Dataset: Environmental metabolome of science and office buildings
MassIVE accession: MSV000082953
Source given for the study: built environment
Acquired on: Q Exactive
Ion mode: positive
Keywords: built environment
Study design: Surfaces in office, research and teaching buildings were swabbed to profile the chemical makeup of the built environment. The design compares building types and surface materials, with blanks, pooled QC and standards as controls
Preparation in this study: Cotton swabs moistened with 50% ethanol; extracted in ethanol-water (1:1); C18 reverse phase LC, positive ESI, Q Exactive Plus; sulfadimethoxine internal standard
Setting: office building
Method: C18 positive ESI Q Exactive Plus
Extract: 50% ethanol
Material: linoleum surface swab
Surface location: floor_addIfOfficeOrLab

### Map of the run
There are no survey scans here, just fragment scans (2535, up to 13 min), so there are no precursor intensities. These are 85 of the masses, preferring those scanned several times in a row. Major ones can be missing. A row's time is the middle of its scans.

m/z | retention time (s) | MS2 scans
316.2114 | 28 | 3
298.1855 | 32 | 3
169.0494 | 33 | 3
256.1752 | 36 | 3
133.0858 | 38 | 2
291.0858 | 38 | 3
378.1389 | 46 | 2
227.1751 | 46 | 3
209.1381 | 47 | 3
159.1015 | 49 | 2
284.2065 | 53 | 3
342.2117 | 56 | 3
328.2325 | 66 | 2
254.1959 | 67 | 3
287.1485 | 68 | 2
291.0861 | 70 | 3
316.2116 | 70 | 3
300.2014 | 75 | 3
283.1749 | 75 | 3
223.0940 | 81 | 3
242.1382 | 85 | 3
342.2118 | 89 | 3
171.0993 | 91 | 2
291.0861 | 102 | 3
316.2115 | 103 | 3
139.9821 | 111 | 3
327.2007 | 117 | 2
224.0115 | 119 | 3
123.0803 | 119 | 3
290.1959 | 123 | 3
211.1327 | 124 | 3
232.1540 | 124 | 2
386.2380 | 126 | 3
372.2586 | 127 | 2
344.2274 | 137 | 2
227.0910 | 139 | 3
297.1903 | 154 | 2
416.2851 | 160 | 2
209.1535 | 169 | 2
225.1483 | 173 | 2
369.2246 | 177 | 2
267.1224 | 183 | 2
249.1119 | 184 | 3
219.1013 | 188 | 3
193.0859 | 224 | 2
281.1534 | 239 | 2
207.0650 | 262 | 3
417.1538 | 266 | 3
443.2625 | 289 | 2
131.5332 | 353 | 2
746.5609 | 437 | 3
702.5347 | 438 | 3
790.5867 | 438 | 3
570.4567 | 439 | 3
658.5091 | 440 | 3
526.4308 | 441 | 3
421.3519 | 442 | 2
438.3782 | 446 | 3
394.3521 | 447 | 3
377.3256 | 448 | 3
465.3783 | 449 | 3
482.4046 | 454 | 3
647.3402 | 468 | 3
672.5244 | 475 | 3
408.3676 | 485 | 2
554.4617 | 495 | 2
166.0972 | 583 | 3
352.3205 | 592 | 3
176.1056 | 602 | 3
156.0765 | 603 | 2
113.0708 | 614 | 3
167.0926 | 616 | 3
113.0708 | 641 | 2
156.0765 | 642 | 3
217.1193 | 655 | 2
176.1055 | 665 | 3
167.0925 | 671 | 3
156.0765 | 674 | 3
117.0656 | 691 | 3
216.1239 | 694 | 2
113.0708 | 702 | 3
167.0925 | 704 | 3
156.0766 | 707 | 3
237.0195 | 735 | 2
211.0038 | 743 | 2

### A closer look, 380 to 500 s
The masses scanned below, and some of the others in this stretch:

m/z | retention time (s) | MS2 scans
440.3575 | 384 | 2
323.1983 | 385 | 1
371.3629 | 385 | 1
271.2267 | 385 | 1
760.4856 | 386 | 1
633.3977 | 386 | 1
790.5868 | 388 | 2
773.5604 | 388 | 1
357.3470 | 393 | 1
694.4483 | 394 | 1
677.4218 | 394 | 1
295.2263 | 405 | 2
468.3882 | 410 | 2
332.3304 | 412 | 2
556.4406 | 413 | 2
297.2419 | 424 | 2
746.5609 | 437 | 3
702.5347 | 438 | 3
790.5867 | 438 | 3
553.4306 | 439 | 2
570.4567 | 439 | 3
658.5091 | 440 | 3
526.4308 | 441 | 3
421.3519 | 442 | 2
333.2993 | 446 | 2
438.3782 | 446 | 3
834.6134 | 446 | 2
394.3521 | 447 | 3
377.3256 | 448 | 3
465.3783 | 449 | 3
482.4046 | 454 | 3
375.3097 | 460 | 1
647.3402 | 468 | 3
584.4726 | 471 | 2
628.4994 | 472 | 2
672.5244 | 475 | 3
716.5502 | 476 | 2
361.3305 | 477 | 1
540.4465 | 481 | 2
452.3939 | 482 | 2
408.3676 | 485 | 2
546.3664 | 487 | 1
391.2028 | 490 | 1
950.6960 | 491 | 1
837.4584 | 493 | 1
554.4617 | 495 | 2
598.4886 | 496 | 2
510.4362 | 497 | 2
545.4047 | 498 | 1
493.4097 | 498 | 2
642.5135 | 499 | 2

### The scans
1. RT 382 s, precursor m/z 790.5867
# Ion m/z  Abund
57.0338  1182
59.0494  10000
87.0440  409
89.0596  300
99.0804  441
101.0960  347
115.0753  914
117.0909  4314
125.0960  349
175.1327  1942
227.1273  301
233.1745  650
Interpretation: [M+NH4]+ of C39H80O14, probably CC(O)COC(C)COC(C)COC(C)COC(C)COC(C)COC(C)COC(C)COC(C)COC(C)COC(C)COC(C)COC(C)CO. Class: Organooxygen compounds.
Assigned peaks:
  57.0338 C3H5O+
  59.0494 C3H7O+
  87.0440 C4H7O2+
  99.0804 C6H11O+
  115.0753 C6H11O2+
  117.0909 C6H13O2+
  175.1327 C9H19O3+
  233.1745 C12H25O4+
Possible structures for C39H80O14 [M+NH4]+ (probability):
  CC(O)COC(C)COC(C)COC(C)COC(C)COC(C)COC(C)COC(C)COC(C)COC(C)COC(C)COC(C)COC(C)CO 0.76
  not listed 0.24

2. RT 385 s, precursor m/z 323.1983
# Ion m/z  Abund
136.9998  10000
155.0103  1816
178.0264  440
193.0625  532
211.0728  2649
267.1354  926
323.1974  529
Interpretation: [M+H]+ of C15H31O5P, probably butyl 3-dibutoxyphosphorylpropanoate, CCCCOC(=O)CCP(=O)(OCCCC)OCCCC. Class: Organic phosphonic acids and derivatives.
Assigned peaks:
  136.9998 C3H6O4P+
  155.0103 C3H8O5P+
  193.0625 C7H14O4P+
  211.0728 C7H16O5P+
  267.1354 C11H24O5P+
  323.1974 C15H32O5P+ (precursor)
Possible structures for C15H31O5P [M+H]+ (probability):
  butyl 3-dibutoxyphosphorylpropanoate, CCCCOC(=O)CCP(=O)(OCCCC)OCCCC 0.72
  not listed 0.28

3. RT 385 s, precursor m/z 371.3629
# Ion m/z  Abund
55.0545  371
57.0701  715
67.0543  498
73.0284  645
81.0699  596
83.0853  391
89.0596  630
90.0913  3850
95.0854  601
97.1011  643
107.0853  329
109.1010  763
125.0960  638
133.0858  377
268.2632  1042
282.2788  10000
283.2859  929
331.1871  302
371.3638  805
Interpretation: Likely formula C22H47N2O2 ([M]+, ion C22H47N2O2+).
Assigned peaks:
  57.0701 C4H9+
  67.0543 C5H7+
  73.0284 C3H5O2+
  81.0699 C6H9+
  90.0913 C4H12NO+
  95.0854 C7H11+
  97.1011 C7H13+
  109.1010 C8H13+
  125.0960 C8H13O+
  268.2632 C17H34NO+
  282.2788 C18H36NO+
  371.3638 C22H47N2O2+ (precursor)
Possible structures for C22H47N2O2 [M]+ (probability):
  CCCCCCCCCCCCCCC(=O)NCCC[N+](C)(C)CCO 0.24
  CCCCCCCCCCCCCCCC(=O)NCC[N+](C)(C)CCO (in silico) 0.15
  not listed 0.61

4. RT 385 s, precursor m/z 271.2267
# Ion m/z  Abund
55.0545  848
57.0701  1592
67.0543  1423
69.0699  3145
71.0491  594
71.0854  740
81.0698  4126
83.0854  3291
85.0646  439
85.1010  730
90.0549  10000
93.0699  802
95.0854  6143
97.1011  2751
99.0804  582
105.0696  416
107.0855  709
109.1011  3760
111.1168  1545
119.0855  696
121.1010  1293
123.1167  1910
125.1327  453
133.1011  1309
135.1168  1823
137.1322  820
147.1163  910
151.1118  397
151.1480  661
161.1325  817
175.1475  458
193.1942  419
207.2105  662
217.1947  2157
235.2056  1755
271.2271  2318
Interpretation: Likely formula C16H30O3 ([M+H]+, ion C16H31O3+).
Assigned peaks:
  55.0545 C4H7+
  57.0701 C4H9+
  67.0543 C5H7+
  69.0699 C5H9+
  71.0491 C4H7O+
  71.0854 C5H11+
  81.0698 C6H9+
  83.0854 C6H11+
  85.0646 C5H9O+
  85.1010 C6H13+
  93.0699 C7H9+
  95.0854 C7H11+
  97.1011 C7H13+
  99.0804 C6H11O+
  105.0696 C8H9+
  107.0855 C8H11+
  109.1011 C8H13+
  111.1168 C8H15+
  119.0855 C9H11+
  121.1010 C9H13+
  123.1167 C9H15+
  125.1327 C9H17+
  133.1011 C10H13+
  135.1168 C10H15+
  137.1322 C10H17+
  147.1163 C11H15+
  151.1480 C11H19+
  175.1475 C13H19+
  193.1942 C14H25+
  207.2105 C15H27+
  217.1947 C16H25+
  235.2056 C16H27O+
  271.2271 C16H31O3+ (precursor)

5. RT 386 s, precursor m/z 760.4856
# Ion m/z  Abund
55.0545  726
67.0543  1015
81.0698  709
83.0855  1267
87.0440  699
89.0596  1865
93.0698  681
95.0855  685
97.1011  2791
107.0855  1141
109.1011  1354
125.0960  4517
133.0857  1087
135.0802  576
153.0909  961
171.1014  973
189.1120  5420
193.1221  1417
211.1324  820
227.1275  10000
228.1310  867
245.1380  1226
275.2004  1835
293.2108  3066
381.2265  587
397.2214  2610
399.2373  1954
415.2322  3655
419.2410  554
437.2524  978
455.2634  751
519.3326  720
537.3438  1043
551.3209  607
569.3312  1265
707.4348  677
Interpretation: Likely formula C39H66O13 ([M+NH4]+, ion C39H70NO13+).
Assigned peaks:
  55.0545 C4H7+
  67.0543 C5H7+
  81.0698 C6H9+
  83.0855 C6H11+
  87.0440 C4H7O2+
  89.0596 C4H9O2+
  93.0698 C7H9+
  95.0855 C7H11+
  97.1011 C7H13+
  107.0855 C8H11+
  109.1011 C8H13+
  125.0960 C8H13O+
  133.0857 C6H13O3+
  135.0802 C9H11O+
  153.0909 C9H13O2+
  171.1014 C9H15O3+
  189.1120 C9H17O4+
  193.1221 C12H17O2+
  211.1324 C12H19O3+
  227.1275 C12H19O4+
  245.1380 C12H21O5+
  275.2004 C18H27O2+
  293.2108 C18H29O3+
  381.2265 C21H33O6+
  397.2214 C21H33O7+
  399.2373 C21H35O7+
  415.2322 C21H35O8+
  437.2524 C24H37O7+
  455.2634 C24H39O8+
  569.3312 C30H49O10+
  707.4348 C39H63O11+

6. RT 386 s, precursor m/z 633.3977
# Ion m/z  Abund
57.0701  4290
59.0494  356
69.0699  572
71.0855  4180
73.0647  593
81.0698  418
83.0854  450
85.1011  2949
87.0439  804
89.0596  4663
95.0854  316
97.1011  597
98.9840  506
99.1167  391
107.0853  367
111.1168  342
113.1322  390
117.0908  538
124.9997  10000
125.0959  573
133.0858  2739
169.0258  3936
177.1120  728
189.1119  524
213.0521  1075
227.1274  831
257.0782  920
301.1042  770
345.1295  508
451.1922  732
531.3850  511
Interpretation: Low-mass fragments fit 133.0858 C6H13O3+, 125.0959 C8H13O+, 117.0908 C6H13O2+, 97.1011 C7H13+, 89.0596 C4H9O2+, 87.0439 C4H7O2+, 85.1011 C6H13+, 73.0647 C4H9O+, 71.0855 C5H11+, 69.0699 C5H9+, 57.0701 C4H9+. Often a marker: 133.0858 (polyethylene glycol unit), 89.0596 (polyethylene glycol unit); isomers are possible.

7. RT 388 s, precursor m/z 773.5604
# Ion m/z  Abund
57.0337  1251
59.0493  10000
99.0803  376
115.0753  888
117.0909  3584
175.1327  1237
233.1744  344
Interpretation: Elutes with scan 1, and the two masses fit one molecule, C39H80O14, as [M+NH4]+ there and [M+H]+ here. The ion is then C39H81O14+.
Assigned peaks:
  57.0337 C3H5O+
  59.0493 C3H7O+
  115.0753 C6H11O2+
  117.0909 C6H13O2+
  175.1327 C9H19O3+

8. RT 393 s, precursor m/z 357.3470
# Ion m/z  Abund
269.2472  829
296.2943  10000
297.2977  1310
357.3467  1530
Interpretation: Likely formula C21H44N2O2 ([M+H]+, ion C21H45N2O2+).
Assigned peaks:
  269.2472 C17H33O2+
  296.2943 C19H38NO+
  357.3467 C21H45N2O2+ (precursor)
Possible structures for C21H44N2O2 [M+H]+ (probability):
  3-(hexadecanoylamino)-N,N-dimethylpropan-1-amine oxide, CCCCCCCCCCCCCCCC(=O)NCCC[N+](C)(C)[O-] 0.43
  N-[3-(2-hydroxyethylamino)propyl]hexadecanamide, CCCCCCCCCCCCCCCC(=O)NCCCNCCO 0.03
  not listed 0.54

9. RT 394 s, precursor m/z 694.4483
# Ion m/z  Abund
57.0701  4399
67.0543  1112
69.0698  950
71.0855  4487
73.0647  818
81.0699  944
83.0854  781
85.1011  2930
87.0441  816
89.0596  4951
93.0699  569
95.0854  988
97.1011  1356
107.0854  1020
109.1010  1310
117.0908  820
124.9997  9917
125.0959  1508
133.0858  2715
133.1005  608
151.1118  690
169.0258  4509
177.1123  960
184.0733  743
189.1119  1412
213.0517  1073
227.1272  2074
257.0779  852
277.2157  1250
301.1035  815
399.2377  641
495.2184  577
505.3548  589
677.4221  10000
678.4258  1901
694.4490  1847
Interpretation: Likely formula C31H65O13P ([M+NH4]+, ion C31H69NO13P+). Class: Organic phosphoric acids and derivatives.
Assigned peaks:
  57.0701 C4H9+
  67.0543 C5H7+
  69.0698 C5H9+
  71.0855 C5H11+
  73.0647 C4H9O+
  81.0699 C6H9+
  83.0854 C6H11+
  85.1011 C6H13+
  87.0441 C4H7O2+
  89.0596 C4H9O2+
  93.0699 C7H9+
  95.0854 C7H11+
  97.1011 C7H13+
  107.0854 C8H11+
  109.1010 C8H13+
  117.0908 C6H13O2+
  124.9997 C2H6O4P+
  125.0959 C8H13O+
  133.0858 C6H13O3+
  133.1005 C10H13+
  151.1118 C10H15O+
  169.0258 C4H10O5P+
  177.1123 C8H17O4+
  184.0733 C5H15NO4P+
  189.1119 C9H17O4+
  213.0517 C6H14O6P+
  227.1272 C12H19O4+
  257.0779 C8H18O7P+
  277.2157 C18H29O2+
  301.1035 C10H22O8P+
  495.2184 C18H40O13P+
  677.4221 C31H66O13P+
  694.4490 C31H69NO13P+ (precursor)

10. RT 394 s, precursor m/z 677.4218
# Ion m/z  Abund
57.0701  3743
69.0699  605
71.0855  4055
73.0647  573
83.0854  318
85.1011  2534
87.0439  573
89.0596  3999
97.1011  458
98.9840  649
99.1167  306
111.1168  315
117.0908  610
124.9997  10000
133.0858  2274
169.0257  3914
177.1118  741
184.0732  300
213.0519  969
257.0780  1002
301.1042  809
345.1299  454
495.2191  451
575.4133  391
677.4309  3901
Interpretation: Elutes with scan 9, and the two masses fit one molecule, C31H65O13P, as [M+NH4]+ there and [M+H]+ here. Tentatively CCCCCCCCCCCCCOCCOCCOCCOCCOCCOCCOCCOCCOCCOP(=O)(O)O or a related isomer (C31H65O13P, [M+H]+). Class: Organic phosphoric acids and derivatives.
Assigned peaks:
  57.0701 C4H9+
  69.0699 C5H9+
  71.0855 C5H11+
  73.0647 C4H9O+
  85.1011 C6H13+
  87.0439 C4H7O2+
  89.0596 C4H9O2+
  97.1011 C7H13+
  98.9840 H4O4P+
  117.0908 C6H13O2+
  124.9997 C2H6O4P+
  133.0858 C6H13O3+
  169.0257 C4H10O5P+
  177.1118 C8H17O4+
  213.0519 C6H14O6P+
  257.0780 C8H18O7P+
  301.1042 C10H22O8P+
  345.1299 C12H26O9P+
  495.2191 C18H40O13P+

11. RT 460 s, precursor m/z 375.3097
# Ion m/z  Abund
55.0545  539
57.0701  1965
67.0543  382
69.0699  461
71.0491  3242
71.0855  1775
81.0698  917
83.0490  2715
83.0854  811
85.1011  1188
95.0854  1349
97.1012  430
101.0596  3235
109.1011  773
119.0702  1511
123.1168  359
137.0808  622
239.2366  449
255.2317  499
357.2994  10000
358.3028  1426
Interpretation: Level 3: related to MG 18:0, with +O (+15.9949 Da). Likely C21H42O5, observed as [M+H]+. The scaffold is a hypothesis.
Assigned peaks:
  55.0545 C4H7+
  57.0701 C4H9+
  67.0543 C5H7+
  69.0699 C5H9+
  71.0491 C4H7O+
  71.0855 C5H11+
  81.0698 C6H9+
  83.0490 C5H7O+
  83.0854 C6H11+
  85.1011 C6H13+
  95.0854 C7H11+
  97.1012 C7H13+
  101.0596 C5H9O2+
  109.1011 C8H13+
  119.0702 C5H11O3+
  123.1168 C9H15+
  357.2994 C21H41O4+

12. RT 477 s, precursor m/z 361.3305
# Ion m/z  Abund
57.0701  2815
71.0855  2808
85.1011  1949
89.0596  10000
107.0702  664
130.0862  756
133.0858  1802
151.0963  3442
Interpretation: Ion formula C21H45O4+; adduct and structure open. Class: Organooxygen compounds.
Assigned peaks:
  57.0701 C4H9+
  71.0855 C5H11+
  85.1011 C6H13+
  107.0702 C4H11O3+
  151.0963 C6H15O4+

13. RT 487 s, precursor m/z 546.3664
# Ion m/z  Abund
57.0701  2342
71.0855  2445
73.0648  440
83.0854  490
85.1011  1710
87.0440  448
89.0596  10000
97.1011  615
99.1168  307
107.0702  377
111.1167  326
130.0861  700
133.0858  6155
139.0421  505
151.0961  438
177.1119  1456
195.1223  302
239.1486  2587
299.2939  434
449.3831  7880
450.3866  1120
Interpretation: Likely formula C25H52O9S ([M+NH4]+, ion C25H56NO9S+). Class: Organic sulfuric acids and derivatives.
Assigned peaks:
  57.0701 C4H9+
  71.0855 C5H11+
  73.0648 C4H9O+
  83.0854 C6H11+
  85.1011 C6H13+
  87.0440 C4H7O2+
  89.0596 C4H9O2+
  97.1011 C7H13+
  133.0858 C6H13O3+
  139.0421 C4H11O3S+
  151.0961 C6H15O4+
  177.1119 C8H17O4+
  239.1486 C10H23O6+
  299.2939 C19H39O2+
  449.3831 C25H53O6+
Possible structures for C25H52O9S [M+NH4]+ (probability):
  CCCCCCCCCCCCCCCOCCOCCOCCOCCOCCOS(=O)(=O)O 0.47
  not listed 0.53

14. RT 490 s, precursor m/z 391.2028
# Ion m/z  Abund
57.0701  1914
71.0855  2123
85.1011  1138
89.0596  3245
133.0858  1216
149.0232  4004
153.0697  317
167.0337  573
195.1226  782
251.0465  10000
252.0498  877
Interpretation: Level 3: C22H31O4P | [M+H]+ | Isodecyl diphenyl phosphate or isomer | CC(C)CCCCCCCOP(=O)(Oc1ccccc1)Oc1ccccc1.
Assigned peaks:
  57.0701 C4H9+
  71.0855 C5H11+
  85.1011 C6H13+
  153.0697 C12H9+
  251.0465 C12H12O4P+

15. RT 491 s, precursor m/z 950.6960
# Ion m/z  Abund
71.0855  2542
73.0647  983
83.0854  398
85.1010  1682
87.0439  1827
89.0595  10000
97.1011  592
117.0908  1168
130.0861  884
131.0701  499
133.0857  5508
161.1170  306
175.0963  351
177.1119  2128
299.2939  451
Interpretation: Likely formula C47H96O17 ([M+NH4]+, ion C47H100NO17+). Class: Organooxygen compounds.
Assigned peaks:
  71.0855 C5H11+
  73.0647 C4H9O+
  85.1010 C6H13+
  87.0439 C4H7O2+
  89.0595 C4H9O2+
  97.1011 C7H13+
  117.0908 C6H13O2+
  131.0701 C6H11O3+
  133.0857 C6H13O3+
  177.1119 C8H17O4+
  299.2939 C19H39O2+
Possible structures for C47H96O17 [M+NH4]+ (probability):
  CCCCCCCCCCCCCCCOCCOCCOCCOCCOCCOCCOCCOCCOCCOCCOCCOCCOCCOCCOCCOCCO 0.29
  not listed 0.71

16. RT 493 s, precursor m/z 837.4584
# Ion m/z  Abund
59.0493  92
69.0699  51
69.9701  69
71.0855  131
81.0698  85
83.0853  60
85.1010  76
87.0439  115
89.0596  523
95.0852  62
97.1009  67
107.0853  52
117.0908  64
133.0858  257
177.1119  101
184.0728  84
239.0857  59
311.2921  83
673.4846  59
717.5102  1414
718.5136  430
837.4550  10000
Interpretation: Low-mass fragments fit 133.0858 C6H13O3+, 89.0596 C4H9O2+, 87.0439 C4H7O2+, 85.1010 C6H13+, 81.0698 C6H9+, 71.0855 C5H11+, 59.0493 C3H7O+. Often a marker: 133.0858 (polyethylene glycol unit), 89.0596 (polyethylene glycol unit); isomers are possible.

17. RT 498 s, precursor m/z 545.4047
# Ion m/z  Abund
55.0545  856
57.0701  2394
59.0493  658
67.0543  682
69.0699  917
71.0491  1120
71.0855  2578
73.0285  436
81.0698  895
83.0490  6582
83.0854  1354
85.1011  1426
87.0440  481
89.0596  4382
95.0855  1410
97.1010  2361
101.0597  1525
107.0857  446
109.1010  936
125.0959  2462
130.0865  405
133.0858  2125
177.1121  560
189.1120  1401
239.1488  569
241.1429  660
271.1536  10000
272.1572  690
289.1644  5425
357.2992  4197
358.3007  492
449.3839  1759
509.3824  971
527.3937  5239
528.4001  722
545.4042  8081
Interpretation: Ion formula probably C30H57O8+. Another ion of the same compound would help confirm this.
Assigned peaks:
  55.0545 C4H7+
  57.0701 C4H9+
  59.0493 C3H7O+
  67.0543 C5H7+
  69.0699 C5H9+
  71.0491 C4H7O+
  71.0855 C5H11+
  73.0285 C3H5O2+
  81.0698 C6H9+
  83.0490 C5H7O+
  83.0854 C6H11+
  85.1011 C6H13+
  87.0440 C4H7O2+
  95.0855 C7H11+
  97.1010 C7H13+
  101.0597 C5H9O2+
  107.0857 C8H11+
  109.1010 C8H13+
  125.0959 C8H13O+
  189.1120 C9H17O4+
  239.1488 C10H23O6+
  241.1429 C13H21O4+
  271.1536 C14H23O5+
  289.1644 C14H25O6+
  357.2992 C21H41O4+
  449.3839 C25H53O6+
  509.3824 C30H53O6+
  527.3937 C30H55O7+
  545.4042 C30H57O8+ (precursor)

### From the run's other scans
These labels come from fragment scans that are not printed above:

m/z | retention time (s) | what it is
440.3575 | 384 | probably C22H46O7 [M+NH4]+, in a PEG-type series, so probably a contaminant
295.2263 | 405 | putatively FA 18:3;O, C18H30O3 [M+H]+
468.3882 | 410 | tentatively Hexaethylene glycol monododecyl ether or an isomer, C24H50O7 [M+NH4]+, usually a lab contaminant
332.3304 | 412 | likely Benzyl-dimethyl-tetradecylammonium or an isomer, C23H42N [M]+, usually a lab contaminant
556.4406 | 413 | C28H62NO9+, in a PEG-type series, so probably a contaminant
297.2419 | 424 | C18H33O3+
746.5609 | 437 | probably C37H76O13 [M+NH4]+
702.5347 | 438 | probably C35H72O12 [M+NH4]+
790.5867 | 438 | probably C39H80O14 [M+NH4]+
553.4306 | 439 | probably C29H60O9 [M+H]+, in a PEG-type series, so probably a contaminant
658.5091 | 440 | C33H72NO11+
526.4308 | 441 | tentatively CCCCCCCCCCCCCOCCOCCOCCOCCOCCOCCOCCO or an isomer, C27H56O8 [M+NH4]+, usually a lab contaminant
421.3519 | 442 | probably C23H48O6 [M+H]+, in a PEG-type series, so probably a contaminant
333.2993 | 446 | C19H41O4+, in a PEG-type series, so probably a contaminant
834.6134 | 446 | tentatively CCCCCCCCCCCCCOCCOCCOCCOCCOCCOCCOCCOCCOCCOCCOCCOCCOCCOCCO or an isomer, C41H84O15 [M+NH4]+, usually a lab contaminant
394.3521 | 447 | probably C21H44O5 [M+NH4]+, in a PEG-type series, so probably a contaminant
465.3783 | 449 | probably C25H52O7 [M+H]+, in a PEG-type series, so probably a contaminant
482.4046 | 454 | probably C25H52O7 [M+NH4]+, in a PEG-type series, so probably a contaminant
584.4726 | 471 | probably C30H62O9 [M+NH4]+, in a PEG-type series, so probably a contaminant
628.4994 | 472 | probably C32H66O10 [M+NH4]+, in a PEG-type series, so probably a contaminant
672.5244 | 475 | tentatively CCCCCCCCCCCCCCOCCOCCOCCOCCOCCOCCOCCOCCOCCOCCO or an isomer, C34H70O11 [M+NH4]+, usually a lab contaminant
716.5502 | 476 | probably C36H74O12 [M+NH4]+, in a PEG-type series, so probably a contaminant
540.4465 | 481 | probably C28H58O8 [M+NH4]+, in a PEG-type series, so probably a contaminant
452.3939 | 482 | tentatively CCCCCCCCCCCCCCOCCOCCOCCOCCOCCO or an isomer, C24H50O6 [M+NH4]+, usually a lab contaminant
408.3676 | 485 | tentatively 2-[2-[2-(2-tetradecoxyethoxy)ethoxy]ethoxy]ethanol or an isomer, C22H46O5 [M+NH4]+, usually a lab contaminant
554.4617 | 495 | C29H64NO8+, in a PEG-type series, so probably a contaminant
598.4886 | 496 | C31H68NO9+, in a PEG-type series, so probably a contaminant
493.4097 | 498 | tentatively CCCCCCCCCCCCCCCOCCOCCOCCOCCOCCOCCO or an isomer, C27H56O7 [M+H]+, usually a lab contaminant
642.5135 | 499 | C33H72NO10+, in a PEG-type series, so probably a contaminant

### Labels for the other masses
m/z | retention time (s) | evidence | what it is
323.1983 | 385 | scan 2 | likely butyl 3-dibutoxyphosphorylpropanoate, C15H31O5P [M+H]+, usually a lab contaminant
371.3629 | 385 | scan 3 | probably C22H47N2O2 [M]+
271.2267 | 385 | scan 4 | probably C16H30O3 [M+H]+
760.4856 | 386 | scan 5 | probably C39H66O13 [M+NH4]+
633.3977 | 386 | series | likely an ethoxylated polymer, one of a series 44.026 Da apart in neutral mass
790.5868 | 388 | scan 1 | likely CC(O)COC(C)COC(C)COC(C)COC(C)COC(C)COC(C)COC(C)COC(C)COC(C)COC(C)COC(C)COC(C)CO, C39H80O14 [M+NH4]+, usually a lab contaminant
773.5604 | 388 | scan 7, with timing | probably [M+H]+ of the molecule that gives 790.5868 (C39H80O14), usually a lab contaminant
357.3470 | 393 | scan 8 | probably C21H44N2O2 [M+H]+
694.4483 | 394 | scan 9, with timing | probably [M+NH4]+ of the molecule that gives 677.4218 (C31H65O13P), usually a lab contaminant
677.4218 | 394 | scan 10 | tentatively CCCCCCCCCCCCCOCCOCCOCCOCCOCCOCCOCCOCCOCCOP(=O)(O)O or an isomer, C31H65O13P [M+H]+, usually a lab contaminant
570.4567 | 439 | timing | probably [M+NH4]+ of the molecule that gives 553.4306 (C29H60O9), in a PEG-type series, so probably a contaminant
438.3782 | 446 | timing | probably [M+NH4]+ of the molecule that gives 421.3519 (C23H48O6), in a PEG-type series, so probably a contaminant
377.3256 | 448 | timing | probably [M+H]+ of the molecule that gives 394.3521 (C21H44O5), in a PEG-type series, so probably a contaminant
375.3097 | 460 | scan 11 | probably C21H42O5 [M+H]+
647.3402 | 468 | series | likely an ethoxylated polymer, one of a series 44.026 Da apart in neutral mass
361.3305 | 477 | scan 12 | C21H45O4+, in a PEG-type series, so probably a contaminant
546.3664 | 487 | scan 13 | probably C25H52O9S [M+NH4]+
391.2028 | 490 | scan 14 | tentatively Isodecyl diphenyl phosphate or an isomer, C22H31O4P [M+H]+, usually a lab contaminant
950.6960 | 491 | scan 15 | probably C47H96O17 [M+NH4]+, in a PEG-type series, so probably a contaminant
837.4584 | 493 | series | likely an ethoxylated polymer, one of a series 44.026 Da apart in neutral mass
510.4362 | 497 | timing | probably [M+NH4]+ of the molecule that gives 493.4097 (tentatively CCCCCCCCCCCCCCCOCCOCCOCCOCCOCCOCCO or an isomer), usually a lab contaminant
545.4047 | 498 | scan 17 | tentatively C30H57O8+

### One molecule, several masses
- At 388 s, 2 masses probably come from one molecule, likely CC(O)COC(C)COC(C)COC(C)COC(C)COC(C)COC(C)COC(C)COC(C)COC(C)COC(C)COC(C)COC(C)CO (C39H80O14), usually a lab contaminant: 790.5868 [M+NH4]+ and 773.5604 [M+H]+.
- At 394 s, 2 masses probably come from one molecule, tentatively CCCCCCCCCCCCCOCCOCCOCCOCCOCCOCCOCCOCCOCCOP(=O)(O)O or an isomer (C31H65O13P), usually a lab contaminant: 677.4218 [M+H]+ and 694.4483 [M+NH4]+.
- At 439 s, 2 masses probably come from one molecule, C29H60O9, in a PEG-type series, so probably a contaminant: 553.4306 [M+H]+ and 570.4567 [M+NH4]+.
- At 442 s, 2 masses probably come from one molecule, C23H48O6, in a PEG-type series, so probably a contaminant: 421.3519 [M+H]+ and 438.3782 [M+NH4]+.
- At 447 s, 2 masses probably come from one molecule, C21H44O5, in a PEG-type series, so probably a contaminant: 394.3521 [M+NH4]+ and 377.3256 [M+H]+.
- At 498 s, 2 masses probably come from one molecule, tentatively CCCCCCCCCCCCCCCOCCOCCOCCOCCOCCOCCO or an isomer (C27H56O7), usually a lab contaminant: 493.4097 [M+H]+ and 510.4362 [M+NH4]+.